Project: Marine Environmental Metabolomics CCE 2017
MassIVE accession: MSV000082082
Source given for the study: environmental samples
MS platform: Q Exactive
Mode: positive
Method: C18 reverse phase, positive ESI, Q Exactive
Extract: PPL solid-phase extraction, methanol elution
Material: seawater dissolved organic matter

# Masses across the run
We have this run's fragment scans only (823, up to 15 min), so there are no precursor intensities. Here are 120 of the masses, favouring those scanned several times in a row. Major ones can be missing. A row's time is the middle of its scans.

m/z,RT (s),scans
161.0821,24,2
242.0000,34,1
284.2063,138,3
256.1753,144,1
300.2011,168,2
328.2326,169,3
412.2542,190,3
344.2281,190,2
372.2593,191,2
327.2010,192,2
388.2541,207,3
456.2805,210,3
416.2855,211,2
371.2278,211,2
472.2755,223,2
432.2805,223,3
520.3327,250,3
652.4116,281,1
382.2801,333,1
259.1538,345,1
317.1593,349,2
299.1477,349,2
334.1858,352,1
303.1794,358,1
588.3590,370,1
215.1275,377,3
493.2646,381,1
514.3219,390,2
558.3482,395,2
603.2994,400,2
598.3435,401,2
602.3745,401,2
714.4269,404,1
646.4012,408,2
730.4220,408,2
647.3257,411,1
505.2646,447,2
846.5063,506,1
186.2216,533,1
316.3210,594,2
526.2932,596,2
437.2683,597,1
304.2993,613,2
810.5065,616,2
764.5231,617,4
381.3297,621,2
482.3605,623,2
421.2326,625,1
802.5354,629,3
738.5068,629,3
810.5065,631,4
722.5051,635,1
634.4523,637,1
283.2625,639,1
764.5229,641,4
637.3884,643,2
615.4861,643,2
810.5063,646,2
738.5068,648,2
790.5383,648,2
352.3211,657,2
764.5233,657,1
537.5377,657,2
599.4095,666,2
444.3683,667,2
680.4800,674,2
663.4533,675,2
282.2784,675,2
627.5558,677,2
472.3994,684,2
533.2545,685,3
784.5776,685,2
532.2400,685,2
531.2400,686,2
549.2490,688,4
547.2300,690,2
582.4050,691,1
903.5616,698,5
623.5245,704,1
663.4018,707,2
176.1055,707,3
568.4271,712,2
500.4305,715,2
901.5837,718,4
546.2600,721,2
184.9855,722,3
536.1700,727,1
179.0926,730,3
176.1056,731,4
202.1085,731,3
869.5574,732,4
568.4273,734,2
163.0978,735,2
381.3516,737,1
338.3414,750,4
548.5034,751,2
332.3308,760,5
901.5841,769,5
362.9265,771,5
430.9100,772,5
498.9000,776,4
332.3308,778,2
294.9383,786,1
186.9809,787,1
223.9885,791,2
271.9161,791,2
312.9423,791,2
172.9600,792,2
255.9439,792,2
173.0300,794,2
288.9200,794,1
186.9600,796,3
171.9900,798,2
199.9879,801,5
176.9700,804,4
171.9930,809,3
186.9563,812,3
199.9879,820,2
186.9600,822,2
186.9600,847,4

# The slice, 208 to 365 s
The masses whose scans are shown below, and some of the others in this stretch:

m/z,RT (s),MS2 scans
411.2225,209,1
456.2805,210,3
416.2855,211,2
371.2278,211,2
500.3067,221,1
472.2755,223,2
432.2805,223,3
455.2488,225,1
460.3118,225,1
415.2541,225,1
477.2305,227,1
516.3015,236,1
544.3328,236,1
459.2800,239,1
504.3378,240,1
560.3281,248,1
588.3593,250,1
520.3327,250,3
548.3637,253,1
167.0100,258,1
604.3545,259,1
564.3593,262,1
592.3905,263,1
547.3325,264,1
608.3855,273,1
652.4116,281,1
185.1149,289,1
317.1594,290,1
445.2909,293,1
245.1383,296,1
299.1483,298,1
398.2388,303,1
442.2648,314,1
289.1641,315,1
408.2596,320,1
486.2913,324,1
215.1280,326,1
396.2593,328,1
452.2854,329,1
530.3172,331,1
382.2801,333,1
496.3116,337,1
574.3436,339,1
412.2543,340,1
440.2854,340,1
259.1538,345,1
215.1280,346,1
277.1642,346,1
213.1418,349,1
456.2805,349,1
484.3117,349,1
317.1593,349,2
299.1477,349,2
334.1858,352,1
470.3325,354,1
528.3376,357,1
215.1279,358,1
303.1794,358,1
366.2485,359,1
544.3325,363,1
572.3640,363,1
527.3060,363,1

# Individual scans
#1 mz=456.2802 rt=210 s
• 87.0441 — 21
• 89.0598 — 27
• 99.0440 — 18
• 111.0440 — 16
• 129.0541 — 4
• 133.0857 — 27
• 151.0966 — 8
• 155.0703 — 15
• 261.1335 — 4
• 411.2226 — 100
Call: Precursor loses C2H7N to 411.2226. Formula candidates: C20H42NO10+ 0.76. Assuming C20H42NO10+: fragments: 411.2226 C18H35O10+, 155.0703 C8H11O3+, 151.0966 C6H15O4+, 133.0857 C6H13O3+, 129.0541 C6H9O3+, 111.0440 C6H7O2+, 99.0440 C5H7O2+, 89.0598 C4H9O2+, 87.0441 C4H7O2+.

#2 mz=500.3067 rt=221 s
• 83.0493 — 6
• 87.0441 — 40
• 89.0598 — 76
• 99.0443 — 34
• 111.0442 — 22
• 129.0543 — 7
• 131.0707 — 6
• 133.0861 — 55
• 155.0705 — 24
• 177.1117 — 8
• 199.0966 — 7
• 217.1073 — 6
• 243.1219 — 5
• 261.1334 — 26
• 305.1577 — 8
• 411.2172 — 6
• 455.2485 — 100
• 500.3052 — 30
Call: Tentative composition C22H46NO11+. Estimated probability 0.64.
Assigned peaks: 83.0493 C5H7O+ | 87.0441 C4H7O2+ | 89.0598 C4H9O2+ | 99.0443 C5H7O2+ | 111.0442 C6H7O2+ | 129.0543 C6H9O3+ | 131.0707 C6H11O3+ | 133.0861 C6H13O3+ | 155.0705 C8H11O3+ | 177.1117 C8H17O4+ | 199.0966 C10H15O4+ | 217.1073 C10H17O5+ | 243.1219 C12H19O5+ | 261.1334 C12H21O6+ | 455.2485 C20H39O11+ | 500.3052 C22H46NO11+ precursor
Candidates for C22H42O11 [M+NH4]+, with the chance of each: CCOCCOCCOCCOC1COC2C(OCCOCCOCCOCCO)COC12 (in silico) 0.12 | none of these 0.88

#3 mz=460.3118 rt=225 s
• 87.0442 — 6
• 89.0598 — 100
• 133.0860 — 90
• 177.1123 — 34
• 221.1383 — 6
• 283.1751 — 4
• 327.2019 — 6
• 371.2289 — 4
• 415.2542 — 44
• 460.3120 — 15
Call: Tentatively PEG-10EO, CCOCCOCCOCCOCCOCCOCCOCCOCCOCCO (C20H42O10, [M+NH4]+). Estimated probability 0.55. Class: Organooxygen compounds.
Assigned peaks: 87.0442 C4H7O2+ | 89.0598 C4H9O2+ | 133.0860 C6H13O3+ | 177.1123 C8H17O4+ | 221.1383 C10H21O5+ | 283.1751 C12H27O7+ | 327.2019 C14H31O8+ | 371.2289 C16H35O9+ | 415.2542 C18H39O10+ | 460.3120 C20H46NO10+ precursor
Candidates for C20H42O10 [M+NH4]+, with the chance of each: PEG-10EO, CCOCCOCCOCCOCCOCCOCCOCCOCCOCCO 0.55 | none of these 0.45

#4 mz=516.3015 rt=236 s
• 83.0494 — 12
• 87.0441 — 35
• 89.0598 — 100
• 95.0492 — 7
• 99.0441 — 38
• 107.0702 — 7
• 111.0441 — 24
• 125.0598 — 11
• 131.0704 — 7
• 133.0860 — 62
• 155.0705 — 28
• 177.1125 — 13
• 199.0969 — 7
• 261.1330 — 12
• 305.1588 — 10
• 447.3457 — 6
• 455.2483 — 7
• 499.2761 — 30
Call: Tentative composition C22H46NO12+. Estimated probability 0.69.
Assigned peaks: 83.0494 C5H7O+ | 87.0441 C4H7O2+ | 89.0598 C4H9O2+ | 95.0492 C6H7O+ | 99.0441 C5H7O2+ | 107.0702 C4H11O3+ | 111.0441 C6H7O2+ | 125.0598 C7H9O2+ | 131.0704 C6H11O3+ | 133.0860 C6H13O3+ | 155.0705 C8H11O3+ | 177.1125 C8H17O4+ | 199.0969 C10H15O4+ | 261.1330 C12H21O6+ | 455.2483 C20H39O11+ | 499.2761 C22H43O12+
Candidates for C22H42O12 [M+NH4]+, with the chance of each: OCCOCCOCCOCCOC1COC2C(OCCOCCOCCOCCO)COC12 0.28 | O=C(CCCCC(=O)OCCOCCOCCOCCO)OCCOCCOCCOCCO 0.06 | OCCOCCOCCOCCOCCOC1COC2C(OCCOCCOCCO)COC12 (in silico) 0.03 | none of these 0.63

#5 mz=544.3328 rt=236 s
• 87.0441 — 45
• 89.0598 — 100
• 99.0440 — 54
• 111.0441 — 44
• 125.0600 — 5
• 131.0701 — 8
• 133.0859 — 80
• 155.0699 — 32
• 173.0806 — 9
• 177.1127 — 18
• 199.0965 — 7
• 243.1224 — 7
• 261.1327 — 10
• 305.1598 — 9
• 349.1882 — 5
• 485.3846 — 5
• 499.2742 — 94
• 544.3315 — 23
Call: Tentative composition C24H50NO12+. Estimated probability 0.75.
Assigned peaks: 87.0441 C4H7O2+ | 89.0598 C4H9O2+ | 99.0440 C5H7O2+ | 111.0441 C6H7O2+ | 125.0600 C7H9O2+ | 131.0701 C6H11O3+ | 133.0859 C6H13O3+ | 155.0699 C8H11O3+ | 173.0806 C8H13O4+ | 177.1127 C8H17O4+ | 199.0965 C10H15O4+ | 243.1224 C12H19O5+ | 261.1327 C12H21O6+ | 499.2742 C22H43O12+ | 544.3315 C24H50NO12+ precursor

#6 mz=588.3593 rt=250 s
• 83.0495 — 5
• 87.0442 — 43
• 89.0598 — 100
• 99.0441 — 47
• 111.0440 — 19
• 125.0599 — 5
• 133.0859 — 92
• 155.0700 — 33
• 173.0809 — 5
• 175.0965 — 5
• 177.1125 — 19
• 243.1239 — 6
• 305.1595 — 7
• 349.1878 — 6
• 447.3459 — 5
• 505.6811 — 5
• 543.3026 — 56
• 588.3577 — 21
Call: C26H54NO13+; most likely C26H50O13 as [M+NH4]+. No structure assigned. Estimated probability 0.84.
Assigned peaks: 83.0495 C5H7O+ | 87.0442 C4H7O2+ | 89.0598 C4H9O2+ | 99.0441 C5H7O2+ | 111.0440 C6H7O2+ | 125.0599 C7H9O2+ | 133.0859 C6H13O3+ | 155.0700 C8H11O3+ | 173.0809 C8H13O4+ | 175.0965 C8H15O4+ | 177.1125 C8H17O4+ | 305.1595 C14H25O7+ | 543.3026 C24H47O13+ | 588.3577 C26H54NO13+ precursor

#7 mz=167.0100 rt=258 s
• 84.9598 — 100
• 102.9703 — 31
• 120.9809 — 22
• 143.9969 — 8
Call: Likely calcium adduct ion: CaC3H8N2O2Na+. Estimated probability 0.86.

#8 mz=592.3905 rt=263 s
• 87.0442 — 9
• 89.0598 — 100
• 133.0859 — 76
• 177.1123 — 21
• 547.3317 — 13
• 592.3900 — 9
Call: C26H58NO13+; most likely C26H54O13 as [M+NH4]+. No structure assigned. Estimated probability 0.77. Class: Organooxygen compounds.
Assigned peaks: 87.0442 C4H7O2+ | 89.0598 C4H9O2+ | 133.0859 C6H13O3+ | 177.1123 C8H17O4+ | 547.3317 C24H51O13+ | 592.3900 C26H58NO13+ precursor
Candidates for C26H54O13 [M+NH4]+, with the chance of each: CCOCCOCCOCCOCCOCCOCCOCCOCCOCCOCCOCCOCCO 0.43 | OCCOCCOCCOCCOCCOCCCCOCCOCCOCCOCCOCCOCCO 0.05 | none of these 0.52

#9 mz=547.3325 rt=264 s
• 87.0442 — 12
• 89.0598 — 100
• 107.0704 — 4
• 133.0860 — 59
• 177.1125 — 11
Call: [M+H]+ of C24H50O13, probably dodecaethylene glycol, OCCOCCOCCOCCOCCOCCOCCOCCOCCOCCOCCOCCO. Estimated probability 0.84. Class: Organooxygen compounds.
Assigned peaks: 87.0442 C4H7O2+ | 89.0598 C4H9O2+ | 107.0704 C4H11O3+ | 133.0860 C6H13O3+ | 177.1125 C8H17O4+
Candidates for C24H50O13 [M+H]+, with the chance of each: dodecaethylene glycol, OCCOCCOCCOCCOCCOCCOCCOCCOCCOCCOCCOCCO 0.84 | none of these 0.16

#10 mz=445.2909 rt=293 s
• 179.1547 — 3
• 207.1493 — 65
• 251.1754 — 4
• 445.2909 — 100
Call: Formula candidates: C22H41N2O7+ 0.81. Assuming C22H41N2O7+: fragment formulas: 251.1754 C14H23N2O2+, 207.1493 C12H19N2O+, 179.1547 C11H19N2+.

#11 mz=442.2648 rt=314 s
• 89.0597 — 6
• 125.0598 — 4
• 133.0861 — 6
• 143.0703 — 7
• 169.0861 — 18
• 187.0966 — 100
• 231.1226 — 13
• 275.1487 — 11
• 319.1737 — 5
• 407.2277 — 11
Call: C19H40NO10+; most likely C19H36O10 as [M+NH4]+. No structure assigned. Estimated probability 0.97.
Assigned peaks: 89.0597 C4H9O2+ | 125.0598 C7H9O2+ | 133.0861 C6H13O3+ | 143.0703 C7H11O3+ | 169.0861 C9H13O3+ | 187.0966 C9H15O4+ | 231.1226 C11H19O5+ | 407.2277 C19H35O9+
Candidates for C19H36O10 [M+NH4]+, with the chance of each: O=C(O)CCCCCC(=O)OCCOCCOCCOCCOCCOCCO (in silico) 0.16 | none of these 0.84

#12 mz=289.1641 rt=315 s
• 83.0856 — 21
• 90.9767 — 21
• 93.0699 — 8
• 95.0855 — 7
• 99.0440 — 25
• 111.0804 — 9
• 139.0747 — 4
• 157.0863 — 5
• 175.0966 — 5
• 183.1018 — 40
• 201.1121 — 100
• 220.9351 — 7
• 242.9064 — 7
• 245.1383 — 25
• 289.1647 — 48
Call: C14H25O6+; most likely C14H24O6 as [M+H]+. No structure assigned. Estimated probability 0.95.
Assigned peaks: 83.0856 C6H11+ | 93.0699 C7H9+ | 95.0855 C7H11+ | 99.0440 C5H7O2+ | 111.0804 C7H11O+ | 139.0747 C8H11O2+ | 157.0863 C8H13O3+ | 175.0966 C8H15O4+ | 183.1018 C10H15O3+ | 201.1121 C10H17O4+ | 245.1383 C12H21O5+ | 289.1647 C14H25O6+ precursor
Candidates for C14H24O6 [M+H]+, with the chance of each: O=C1CCCCCCC(=O)OCCOCCOCCO1 (in silico) 0.16 | none of these 0.84

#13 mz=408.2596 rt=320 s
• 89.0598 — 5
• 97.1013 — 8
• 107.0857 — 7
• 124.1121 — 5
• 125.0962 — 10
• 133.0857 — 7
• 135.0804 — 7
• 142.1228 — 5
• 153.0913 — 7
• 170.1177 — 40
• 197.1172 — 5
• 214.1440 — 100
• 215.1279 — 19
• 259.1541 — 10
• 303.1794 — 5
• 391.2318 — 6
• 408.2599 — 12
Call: Formula only (level 4): ion C19H38NO8+; adduct uncertain.
Assigned peaks: 89.0598 C4H9O2+ | 97.1013 C7H13+ | 107.0857 C8H11+ | 125.0962 C8H13O+ | 133.0857 C6H13O3+ | 135.0804 C9H11O+ | 153.0913 C9H13O2+ | 170.1177 C9H16NO2+ | 197.1172 C11H17O3+ | 214.1440 C11H20NO3+ | 215.1279 C11H19O4+ | 259.1541 C13H23O5+ | 303.1794 C15H27O6+ | 391.2318 C19H35O8+ | 408.2599 C19H38NO8+ precursor

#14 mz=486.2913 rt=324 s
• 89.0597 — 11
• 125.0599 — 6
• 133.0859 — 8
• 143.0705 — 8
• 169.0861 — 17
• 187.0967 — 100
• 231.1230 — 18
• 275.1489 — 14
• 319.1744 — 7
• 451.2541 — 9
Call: C21H44NO11+; most likely C21H40O11 as [M+NH4]+. No structure assigned. Estimated probability 0.95.
Assigned peaks: 89.0597 C4H9O2+ | 125.0599 C7H9O2+ | 133.0859 C6H13O3+ | 143.0705 C7H11O3+ | 169.0861 C9H13O3+ | 187.0967 C9H15O4+ | 231.1230 C11H19O5+ | 451.2541 C21H39O10+
Candidates for C21H40O11 [M+NH4]+, with the chance of each: O=C(O)CCCCCC(=O)OCCOCCOCCOCCOCCOCCOCCO (in silico) 0.16 | none of these 0.84

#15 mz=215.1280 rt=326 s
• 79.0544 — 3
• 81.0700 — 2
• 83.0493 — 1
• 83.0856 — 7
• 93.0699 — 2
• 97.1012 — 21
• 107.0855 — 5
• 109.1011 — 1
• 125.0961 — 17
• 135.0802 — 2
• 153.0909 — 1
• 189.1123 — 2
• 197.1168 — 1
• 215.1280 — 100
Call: The ion is C11H19O4+. Estimated probability 1.00.
Assigned peaks: 79.0544 C6H7+ | 81.0700 C6H9+ | 83.0493 C5H7O+ | 83.0856 C6H11+ | 93.0699 C7H9+ | 97.1012 C7H13+ | 107.0855 C8H11+ | 109.1011 C8H13+ | 125.0961 C8H13O+ | 135.0802 C9H11O+ | 153.0909 C9H13O2+ | 189.1123 C9H17O4+ | 197.1168 C11H17O3+ | 215.1280 C11H19O4+ precursor

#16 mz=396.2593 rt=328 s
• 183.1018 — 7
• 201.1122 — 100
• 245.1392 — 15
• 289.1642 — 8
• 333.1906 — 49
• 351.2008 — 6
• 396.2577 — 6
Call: Formula candidates: C18H38NO8+ 0.81. The first would be C18H34O8 as [M+NH4]+. Assuming C18H38NO8+: fragment formulas: 351.2008 C16H31O8+, 333.1906 C16H29O7+, 201.1122 C10H17O4+, 183.1018 C10H15O3+.

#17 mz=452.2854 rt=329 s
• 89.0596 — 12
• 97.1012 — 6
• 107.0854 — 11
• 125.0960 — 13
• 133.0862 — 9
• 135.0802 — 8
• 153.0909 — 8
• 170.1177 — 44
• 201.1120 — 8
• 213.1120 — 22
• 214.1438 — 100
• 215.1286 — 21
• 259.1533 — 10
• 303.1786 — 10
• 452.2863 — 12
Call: Precursor ion composition C21H42NO9+; no structure assigned.
Assigned peaks: 89.0596 C4H9O2+ | 97.1012 C7H13+ | 107.0854 C8H11+ | 125.0960 C8H13O+ | 133.0862 C6H13O3+ | 135.0802 C9H11O+ | 153.0909 C9H13O2+ | 170.1177 C9H16NO2+ | 201.1120 C10H17O4+ | 213.1120 C11H17O4+ | 214.1438 C11H20NO3+ | 215.1286 C11H19O4+ | 259.1533 C13H23O5+ | 452.2863 C21H42NO9+ precursor

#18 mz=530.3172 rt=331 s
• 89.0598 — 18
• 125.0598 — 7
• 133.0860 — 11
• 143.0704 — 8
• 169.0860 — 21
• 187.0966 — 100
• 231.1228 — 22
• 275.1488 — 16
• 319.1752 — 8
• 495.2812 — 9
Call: C23H48NO12+; most likely C23H44O12 as [M+NH4]+. No structure assigned. Estimated probability 0.98.
Assigned peaks: 89.0598 C4H9O2+ | 125.0598 C7H9O2+ | 133.0860 C6H13O3+ | 143.0704 C7H11O3+ | 169.0860 C9H13O3+ | 187.0966 C9H15O4+ | 231.1228 C11H19O5+ | 275.1488 C13H23O6+ | 495.2812 C23H43O11+
Candidates for C23H44O12 [M+NH4]+, with the chance of each: O=C(O)CCCCCC(=O)OCCOCCOCCOCCOCCOCCOCCOCCO (in silico) 0.16 | none of these 0.84

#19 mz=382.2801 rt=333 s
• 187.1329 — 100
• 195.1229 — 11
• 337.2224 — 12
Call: Precursor loses C2H7N to 337.2224. Formula candidates: C18H40NO7+ 0.90. Assuming C18H40NO7+: fragments: 337.2224 C16H33O7+, 195.1229 C8H19O5+, 187.1329 C10H19O3+.

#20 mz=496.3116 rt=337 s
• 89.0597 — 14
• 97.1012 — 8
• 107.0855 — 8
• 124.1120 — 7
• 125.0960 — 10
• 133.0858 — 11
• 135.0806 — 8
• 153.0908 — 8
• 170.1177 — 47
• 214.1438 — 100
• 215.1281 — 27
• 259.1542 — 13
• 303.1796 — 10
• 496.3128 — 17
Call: Tentative composition C23H46NO10+. Estimated probability 0.81.
Assigned peaks: 89.0597 C4H9O2+ | 97.1012 C7H13+ | 107.0855 C8H11+ | 124.1120 C8H14N+ | 125.0960 C8H13O+ | 133.0858 C6H13O3+ | 135.0806 C9H11O+ | 153.0908 C9H13O2+ | 170.1177 C9H16NO2+ | 214.1438 C11H20NO3+ | 215.1281 C11H19O4+ | 259.1542 C13H23O5+ | 303.1796 C15H27O6+ | 496.3128 C23H46NO10+ precursor

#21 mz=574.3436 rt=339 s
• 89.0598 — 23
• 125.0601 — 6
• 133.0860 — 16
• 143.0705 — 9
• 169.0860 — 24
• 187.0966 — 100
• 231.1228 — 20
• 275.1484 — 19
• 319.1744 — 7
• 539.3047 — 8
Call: C25H52NO13+; most likely C25H48O13 as [M+NH4]+. No structure assigned. Estimated probability 0.97.
Assigned peaks: 89.0598 C4H9O2+ | 125.0601 C7H9O2+ | 133.0860 C6H13O3+ | 143.0705 C7H11O3+ | 169.0860 C9H13O3+ | 187.0966 C9H15O4+ | 231.1228 C11H19O5+ | 275.1484 C13H23O6+ | 539.3047 C25H47O12+
Candidates for C25H48O13 [M+NH4]+, with the chance of each: O=C(O)CCCCCC(=O)OCCOCCOCCOCCOCCOCCOCCOCCOCCO (in silico) 0.19 | none of these 0.81

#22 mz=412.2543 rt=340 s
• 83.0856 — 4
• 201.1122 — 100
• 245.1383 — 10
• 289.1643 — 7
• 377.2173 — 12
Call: C18H38NO9+; most likely C18H34O9 as [M+NH4]+. No structure assigned. Estimated probability 0.93.
Assigned peaks: 83.0856 C6H11+ | 201.1122 C10H17O4+ | 377.2173 C18H33O8+
Candidates for C18H34O9 [M+NH4]+, with the chance of each: O=C(O)CCCCCCC(=O)OCCOCCOCCOCCOCCO (in silico) 0.20 | none of these 0.80

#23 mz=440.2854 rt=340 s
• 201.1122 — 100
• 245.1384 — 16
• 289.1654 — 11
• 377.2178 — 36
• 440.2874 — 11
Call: C20H42NO9+; most likely C20H38O9 as [M+NH4]+. No structure assigned. Estimated probability 0.72.
Assigned peaks: 201.1122 C10H17O4+ | 377.2178 C18H33O8+ | 440.2874 C20H42NO9+ precursor
Candidates for C20H38O9 [M+NH4]+, with the chance of each: CCOCCOCCOCCOCCOCCOC(=O)CCCCCCC(=O)O (in silico) 0.12 | CCOCCOCCOC(=O)CCCCCCC(=O)OCCOCCOCCO (in silico) 0.05 | none of these 0.83

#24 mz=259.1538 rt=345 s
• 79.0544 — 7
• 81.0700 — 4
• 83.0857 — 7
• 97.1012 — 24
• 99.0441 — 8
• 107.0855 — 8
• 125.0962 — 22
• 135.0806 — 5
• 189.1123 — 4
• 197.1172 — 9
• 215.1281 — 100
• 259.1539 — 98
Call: The ion is C13H23O5+. Estimated probability 0.91.
Assigned peaks: 79.0544 C6H7+ | 81.0700 C6H9+ | 83.0857 C6H11+ | 97.1012 C7H13+ | 99.0441 C5H7O2+ | 107.0855 C8H11+ | 125.0962 C8H13O+ | 135.0806 C9H11O+ | 189.1123 C9H17O4+ | 197.1172 C11H17O3+ | 215.1281 C11H19O4+ | 259.1539 C13H23O5+ precursor

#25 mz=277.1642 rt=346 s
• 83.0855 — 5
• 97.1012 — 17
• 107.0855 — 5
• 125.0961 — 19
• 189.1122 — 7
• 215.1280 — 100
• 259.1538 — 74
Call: C13H25O6+; most likely C13H24O6 as [M+H]+. No structure assigned. Estimated probability 1.00.
Assigned peaks: 83.0855 C6H11+ | 97.1012 C7H13+ | 107.0855 C8H11+ | 125.0961 C8H13O+ | 189.1122 C9H17O4+ | 215.1280 C11H19O4+ | 259.1538 C13H23O5+
Candidates for C13H24O6 [M+H]+, with the chance of each: bis(2-hydroxyethyl) nonanedioate, O=C(CCCCCCCC(=O)OCCO)OCCO 0.48 | 9-[2-(2-hydroxyethoxy)ethoxy]-9-oxononanoic acid, O=C(O)CCCCCCCC(=O)OCCOCCO 0.10 | none of these 0.42

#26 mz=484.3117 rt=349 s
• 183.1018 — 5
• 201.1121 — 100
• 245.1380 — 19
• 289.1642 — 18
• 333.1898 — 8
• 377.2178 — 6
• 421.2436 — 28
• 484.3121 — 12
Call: Tentative composition C22H46NO10+. Estimated probability 0.65.
Assigned peaks: 183.1018 C10H15O3+ | 201.1121 C10H17O4+ | 245.1380 C12H21O5+ | 421.2436 C20H37O9+ | 484.3121 C22H46NO10+ precursor

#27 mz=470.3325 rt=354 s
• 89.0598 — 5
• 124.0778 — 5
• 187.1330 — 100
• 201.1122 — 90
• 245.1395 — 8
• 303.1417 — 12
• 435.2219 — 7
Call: Formula candidates: C22H48NO9+ 0.37.

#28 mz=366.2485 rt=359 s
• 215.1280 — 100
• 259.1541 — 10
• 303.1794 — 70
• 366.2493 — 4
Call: Formula candidates: C17H36NO7+ 0.28.

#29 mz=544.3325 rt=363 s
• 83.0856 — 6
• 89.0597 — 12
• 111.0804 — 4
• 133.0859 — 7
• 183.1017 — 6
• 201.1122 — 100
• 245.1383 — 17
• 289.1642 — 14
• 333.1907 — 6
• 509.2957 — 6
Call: Tentatively O=C(CCCCCCC(=O)OCCOCCOCCOCCO)OCCOCCOCCOCCO (C24H46O12, [M+NH4]+). Estimated probability 0.62. Class: Fatty Acyls.
Assigned peaks: 83.0856 C6H11+ | 89.0597 C4H9O2+ | 111.0804 C7H11O+ | 133.0859 C6H13O3+ | 183.1017 C10H15O3+ | 201.1122 C10H17O4+ | 245.1383 C12H21O5+ | 289.1642 C14H25O6+ | 509.2957 C24H45O11+
Candidates for C24H46O12 [M+NH4]+, with the chance of each: O=C(CCCCCCC(=O)OCCOCCOCCOCCO)OCCOCCOCCOCCO 0.62 | none of these 0.38

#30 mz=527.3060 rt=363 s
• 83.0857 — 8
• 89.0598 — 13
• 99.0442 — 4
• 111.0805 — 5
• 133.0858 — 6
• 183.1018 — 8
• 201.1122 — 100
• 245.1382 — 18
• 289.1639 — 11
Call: Elutes with scan 29, and together they fit one molecule, C24H46O12, as [M+NH4]+ there and [M+H]+ here. [M+H]+ of C24H46O12, probably O=C(CCCCCCC(=O)OCCOCCOCCOCCO)OCCOCCOCCOCCO. Estimated probability 0.74.
Assigned peaks: 83.0857 C6H11+ | 89.0598 C4H9O2+ | 99.0442 C5H7O2+ | 111.0805 C7H11O+ | 133.0858 C6H13O3+ | 183.1018 C10H15O3+ | 201.1122 C10H17O4+ | 245.1382 C12H21O5+ | 289.1639 C14H25O6+
Candidates for C24H46O12 [M+H]+, with the chance of each: O=C(CCCCCCC(=O)OCCOCCOCCOCCO)OCCOCCOCCOCCO 0.74 | none of these 0.26

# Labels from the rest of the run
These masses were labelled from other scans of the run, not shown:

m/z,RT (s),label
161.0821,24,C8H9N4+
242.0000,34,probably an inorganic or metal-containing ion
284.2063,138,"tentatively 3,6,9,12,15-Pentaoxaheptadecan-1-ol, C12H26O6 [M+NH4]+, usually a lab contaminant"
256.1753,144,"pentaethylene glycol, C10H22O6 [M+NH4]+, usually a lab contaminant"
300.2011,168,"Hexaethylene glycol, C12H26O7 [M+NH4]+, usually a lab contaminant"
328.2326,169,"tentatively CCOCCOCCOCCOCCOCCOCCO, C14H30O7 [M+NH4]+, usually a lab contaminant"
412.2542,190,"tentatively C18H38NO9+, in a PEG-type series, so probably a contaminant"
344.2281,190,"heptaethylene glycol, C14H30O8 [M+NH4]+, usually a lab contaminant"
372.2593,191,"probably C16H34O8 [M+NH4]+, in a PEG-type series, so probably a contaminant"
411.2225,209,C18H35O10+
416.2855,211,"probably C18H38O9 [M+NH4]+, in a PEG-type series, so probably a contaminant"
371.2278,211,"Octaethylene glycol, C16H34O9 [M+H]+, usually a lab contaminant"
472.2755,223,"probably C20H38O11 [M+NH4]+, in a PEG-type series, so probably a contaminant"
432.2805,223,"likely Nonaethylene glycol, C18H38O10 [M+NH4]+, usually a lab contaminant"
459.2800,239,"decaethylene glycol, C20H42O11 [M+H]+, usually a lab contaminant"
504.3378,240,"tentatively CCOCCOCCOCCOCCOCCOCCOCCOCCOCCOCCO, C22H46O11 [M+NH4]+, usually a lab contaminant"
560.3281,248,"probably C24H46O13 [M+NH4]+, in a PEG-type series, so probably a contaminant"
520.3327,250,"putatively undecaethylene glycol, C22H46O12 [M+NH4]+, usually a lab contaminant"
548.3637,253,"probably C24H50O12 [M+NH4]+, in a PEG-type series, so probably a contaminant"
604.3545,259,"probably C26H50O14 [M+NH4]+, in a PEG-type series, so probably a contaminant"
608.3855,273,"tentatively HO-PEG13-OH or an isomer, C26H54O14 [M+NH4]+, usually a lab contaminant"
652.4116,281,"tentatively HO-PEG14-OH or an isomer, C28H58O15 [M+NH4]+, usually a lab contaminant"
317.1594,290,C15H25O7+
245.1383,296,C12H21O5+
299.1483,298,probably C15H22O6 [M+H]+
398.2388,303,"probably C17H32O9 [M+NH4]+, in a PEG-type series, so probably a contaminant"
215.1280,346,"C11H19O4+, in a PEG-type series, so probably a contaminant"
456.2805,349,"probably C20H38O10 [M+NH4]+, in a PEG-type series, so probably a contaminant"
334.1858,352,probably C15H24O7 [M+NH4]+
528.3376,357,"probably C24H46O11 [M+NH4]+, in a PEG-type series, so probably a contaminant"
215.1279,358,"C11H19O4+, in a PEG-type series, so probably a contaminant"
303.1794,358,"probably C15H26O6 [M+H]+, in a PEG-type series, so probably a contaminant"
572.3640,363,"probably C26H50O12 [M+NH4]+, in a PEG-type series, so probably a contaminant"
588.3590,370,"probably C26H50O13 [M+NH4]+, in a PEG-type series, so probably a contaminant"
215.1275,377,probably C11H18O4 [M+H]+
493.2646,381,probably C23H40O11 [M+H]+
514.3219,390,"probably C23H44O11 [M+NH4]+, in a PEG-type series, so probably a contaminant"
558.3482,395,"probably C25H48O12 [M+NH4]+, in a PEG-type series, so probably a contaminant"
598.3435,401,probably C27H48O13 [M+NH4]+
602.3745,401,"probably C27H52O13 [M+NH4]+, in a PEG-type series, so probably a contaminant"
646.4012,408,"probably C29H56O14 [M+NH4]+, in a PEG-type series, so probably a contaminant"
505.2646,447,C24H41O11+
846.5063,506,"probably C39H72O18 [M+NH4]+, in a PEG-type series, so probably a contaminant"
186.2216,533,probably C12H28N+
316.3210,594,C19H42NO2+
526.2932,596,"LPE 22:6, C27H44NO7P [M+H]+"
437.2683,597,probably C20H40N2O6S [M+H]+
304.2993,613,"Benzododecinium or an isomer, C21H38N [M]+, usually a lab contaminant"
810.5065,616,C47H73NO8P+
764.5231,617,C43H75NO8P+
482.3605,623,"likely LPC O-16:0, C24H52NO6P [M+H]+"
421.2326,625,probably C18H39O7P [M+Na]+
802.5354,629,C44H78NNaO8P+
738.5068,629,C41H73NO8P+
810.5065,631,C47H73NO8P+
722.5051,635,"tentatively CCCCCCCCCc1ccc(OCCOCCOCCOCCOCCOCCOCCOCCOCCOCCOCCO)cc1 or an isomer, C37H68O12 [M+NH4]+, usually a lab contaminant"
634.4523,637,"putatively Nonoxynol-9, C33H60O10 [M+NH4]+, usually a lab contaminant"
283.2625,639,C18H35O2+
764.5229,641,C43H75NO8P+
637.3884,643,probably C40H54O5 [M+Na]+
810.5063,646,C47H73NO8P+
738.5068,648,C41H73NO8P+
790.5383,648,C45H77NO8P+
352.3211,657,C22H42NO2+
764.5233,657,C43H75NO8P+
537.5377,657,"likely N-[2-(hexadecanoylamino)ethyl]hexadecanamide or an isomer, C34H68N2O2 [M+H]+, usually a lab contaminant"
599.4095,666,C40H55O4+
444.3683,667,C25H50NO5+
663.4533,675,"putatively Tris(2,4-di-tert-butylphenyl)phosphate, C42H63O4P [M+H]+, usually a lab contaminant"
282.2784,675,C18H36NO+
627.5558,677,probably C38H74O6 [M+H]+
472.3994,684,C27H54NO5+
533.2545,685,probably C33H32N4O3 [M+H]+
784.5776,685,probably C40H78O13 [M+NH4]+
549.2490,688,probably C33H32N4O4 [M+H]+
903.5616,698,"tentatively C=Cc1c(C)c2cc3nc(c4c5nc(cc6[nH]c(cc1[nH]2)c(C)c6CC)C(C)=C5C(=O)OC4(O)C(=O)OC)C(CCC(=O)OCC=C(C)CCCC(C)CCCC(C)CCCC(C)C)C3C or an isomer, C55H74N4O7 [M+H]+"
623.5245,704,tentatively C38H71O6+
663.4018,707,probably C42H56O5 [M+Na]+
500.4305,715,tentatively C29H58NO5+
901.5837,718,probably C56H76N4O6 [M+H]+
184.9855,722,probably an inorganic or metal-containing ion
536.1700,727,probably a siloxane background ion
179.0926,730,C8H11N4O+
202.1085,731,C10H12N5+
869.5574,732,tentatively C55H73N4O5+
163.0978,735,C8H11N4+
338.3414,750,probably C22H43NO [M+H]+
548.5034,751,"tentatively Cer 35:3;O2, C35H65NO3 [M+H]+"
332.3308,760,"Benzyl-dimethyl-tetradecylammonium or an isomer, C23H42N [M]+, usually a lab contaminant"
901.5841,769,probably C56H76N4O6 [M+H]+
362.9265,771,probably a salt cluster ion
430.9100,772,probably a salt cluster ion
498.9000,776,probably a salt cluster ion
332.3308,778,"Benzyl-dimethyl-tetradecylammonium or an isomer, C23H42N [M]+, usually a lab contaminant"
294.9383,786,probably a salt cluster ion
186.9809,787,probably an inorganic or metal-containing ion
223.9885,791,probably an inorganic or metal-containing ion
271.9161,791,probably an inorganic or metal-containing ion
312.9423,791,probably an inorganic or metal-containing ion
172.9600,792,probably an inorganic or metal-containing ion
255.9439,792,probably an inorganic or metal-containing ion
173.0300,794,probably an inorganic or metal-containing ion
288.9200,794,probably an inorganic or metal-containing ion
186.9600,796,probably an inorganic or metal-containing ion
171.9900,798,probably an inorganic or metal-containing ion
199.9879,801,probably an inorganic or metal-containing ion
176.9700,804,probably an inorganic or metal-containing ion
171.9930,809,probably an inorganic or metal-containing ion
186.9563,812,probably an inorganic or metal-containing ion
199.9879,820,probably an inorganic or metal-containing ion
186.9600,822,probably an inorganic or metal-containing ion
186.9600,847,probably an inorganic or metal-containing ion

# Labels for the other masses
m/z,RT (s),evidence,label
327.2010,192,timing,"probably [M+H]+ of the molecule that gives 344.2281 (heptaethylene glycol), usually a lab contaminant"
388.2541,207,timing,"probably [M+NH4]+ of the molecule that gives 371.2278 (Octaethylene glycol), usually a lab contaminant"
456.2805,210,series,"likely a PEG-type polymer or detergent, in a series with steps of C2H4O"
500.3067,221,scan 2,"tentatively C22H46NO11+, in a PEG-type series, so probably a contaminant"
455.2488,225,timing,"probably [M+H]+ of the molecule that gives 472.2755 (C20H38O11), in a PEG-type series, so probably a contaminant"
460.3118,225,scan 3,"tentatively PEG-10EO, C20H42O10 [M+NH4]+, usually a lab contaminant"
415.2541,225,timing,"probably [M+H]+ of the molecule that gives 432.2805 (likely Nonaethylene glycol), usually a lab contaminant"
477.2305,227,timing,"probably [M+Na]+ of the molecule that gives 472.2755 (C20H38O11), in a PEG-type series, so probably a contaminant"
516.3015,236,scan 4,"tentatively C22H46NO12+, in a PEG-type series, so probably a contaminant"
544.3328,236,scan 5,"tentatively C24H50NO12+, in a PEG-type series, so probably a contaminant"
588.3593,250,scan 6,"probably C26H50O13 [M+NH4]+, in a PEG-type series, so probably a contaminant"
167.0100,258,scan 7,probably a calcium adduct ion
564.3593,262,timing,"probably [M+NH4]+ of the molecule that gives 547.3325 (likely dodecaethylene glycol), usually a lab contaminant"
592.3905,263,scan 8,"probably C26H54O13 [M+NH4]+, in a PEG-type series, so probably a contaminant"
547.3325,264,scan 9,"likely dodecaethylene glycol, C24H50O13 [M+H]+, usually a lab contaminant"
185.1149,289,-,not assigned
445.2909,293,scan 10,not assigned
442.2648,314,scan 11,"probably C19H36O10 [M+NH4]+, in a PEG-type series, so probably a contaminant"
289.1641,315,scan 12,probably C14H24O6 [M+H]+
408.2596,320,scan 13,C19H38NO8+
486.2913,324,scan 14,"probably C21H40O11 [M+NH4]+, in a PEG-type series, so probably a contaminant"
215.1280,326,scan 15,"C11H19O4+, in a PEG-type series, so probably a contaminant"
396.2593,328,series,"likely a PEG-type polymer or detergent, in a series with steps of C2H4O"
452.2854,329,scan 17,C21H42NO9+
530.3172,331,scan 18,"probably C23H44O12 [M+NH4]+, in a PEG-type series, so probably a contaminant"
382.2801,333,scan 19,not assigned
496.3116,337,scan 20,tentatively C23H46NO10+
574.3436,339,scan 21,"probably C25H48O13 [M+NH4]+, in a PEG-type series, so probably a contaminant"
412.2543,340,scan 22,"probably C18H34O9 [M+NH4]+, in a PEG-type series, so probably a contaminant"
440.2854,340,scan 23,"probably C20H38O9 [M+NH4]+, in a PEG-type series, so probably a contaminant"
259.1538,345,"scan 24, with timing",probably [M+H-H2O]+ of the molecule that gives 277.1642 (C13H24O6)
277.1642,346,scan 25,probably C13H24O6 [M+H]+
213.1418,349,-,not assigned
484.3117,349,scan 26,"tentatively C22H46NO10+, in a PEG-type series, so probably a contaminant"
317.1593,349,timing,probably [M+H]+ of the molecule that gives 334.1858 (C15H24O7)
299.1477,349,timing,probably [M+H-H2O]+ of the molecule that gives 334.1858 (C15H24O7)
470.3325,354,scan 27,not assigned
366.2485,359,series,"likely a PEG-type polymer or detergent, in a series with steps of C2H4O"
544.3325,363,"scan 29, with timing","probably [M+NH4]+ of the molecule that gives 527.3060 (likely O=C(CCCCCCC(=O)OCCOCCOCCOCCO)OCCOCCOCCOCCO), usually a lab contaminant"
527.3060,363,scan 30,"likely O=C(CCCCCCC(=O)OCCOCCOCCOCCO)OCCOCCOCCOCCO, C24H46O12 [M+H]+, usually a lab contaminant"
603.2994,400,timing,probably [M+Na]+ of the molecule that gives 598.3435 (C27H48O13)
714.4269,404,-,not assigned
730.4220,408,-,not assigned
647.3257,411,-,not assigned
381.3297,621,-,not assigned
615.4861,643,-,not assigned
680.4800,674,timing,"probably [M+NH4]+ of the molecule that gives 663.4533 (putatively Tris(2,4-di-tert-butylphenyl)phosphate), usually a lab contaminant"
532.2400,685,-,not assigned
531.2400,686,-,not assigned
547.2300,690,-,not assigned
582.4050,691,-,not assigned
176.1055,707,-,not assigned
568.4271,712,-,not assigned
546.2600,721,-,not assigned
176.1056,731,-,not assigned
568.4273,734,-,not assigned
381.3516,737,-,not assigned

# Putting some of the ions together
- At 190 s, 2 masses probably come from one molecule, heptaethylene glycol (C14H30O8), usually a lab contaminant: 344.2281 [M+NH4]+ and 327.2010 [M+H]+.
- At 211 s, 2 masses probably come from one molecule, Octaethylene glycol (C16H34O9), usually a lab contaminant: 371.2278 [M+H]+ and 388.2541 [M+NH4]+.
- At 223 s, 3 masses probably come from one molecule, C20H38O11, in a PEG-type series, so probably a contaminant: 472.2755 [M+NH4]+, 455.2488 [M+H]+ and 477.2305 [M+Na]+.
- At 223 s, 2 masses probably come from one molecule, likely Nonaethylene glycol (C18H38O10), usually a lab contaminant: 432.2805 [M+NH4]+ and 415.2541 [M+H]+.
- At 264 s, 2 masses probably come from one molecule, likely dodecaethylene glycol (C24H50O13), usually a lab contaminant: 547.3325 [M+H]+ and 564.3593 [M+NH4]+.
- At 346 s, 2 masses probably come from one molecule, C13H24O6: 277.1642 [M+H]+ and 259.1538 [M+H-H2O]+.
- At 352 s, 3 masses probably come from one molecule, C15H24O7: 334.1858 [M+NH4]+, 317.1593 [M+H]+ and 299.1477 [M+H-H2O]+.
- At 363 s, 2 masses probably come from one molecule, likely O=C(CCCCCCC(=O)OCCOCCOCCOCCO)OCCOCCOCCOCCO (C24H46O12), usually a lab contaminant: 527.3060 [M+H]+ and 544.3325 [M+NH4]+.
- At 401 s, 2 masses probably come from one molecule, C27H48O13: 598.3435 [M+NH4]+ and 603.2994 [M+Na]+.
- At 675 s, 2 masses probably come from one molecule, putatively Tris(2,4-di-tert-butylphenyl)phosphate (C42H63O4P), usually a lab contaminant: 663.4533 [M+H]+ and 680.4800 [M+NH4]+.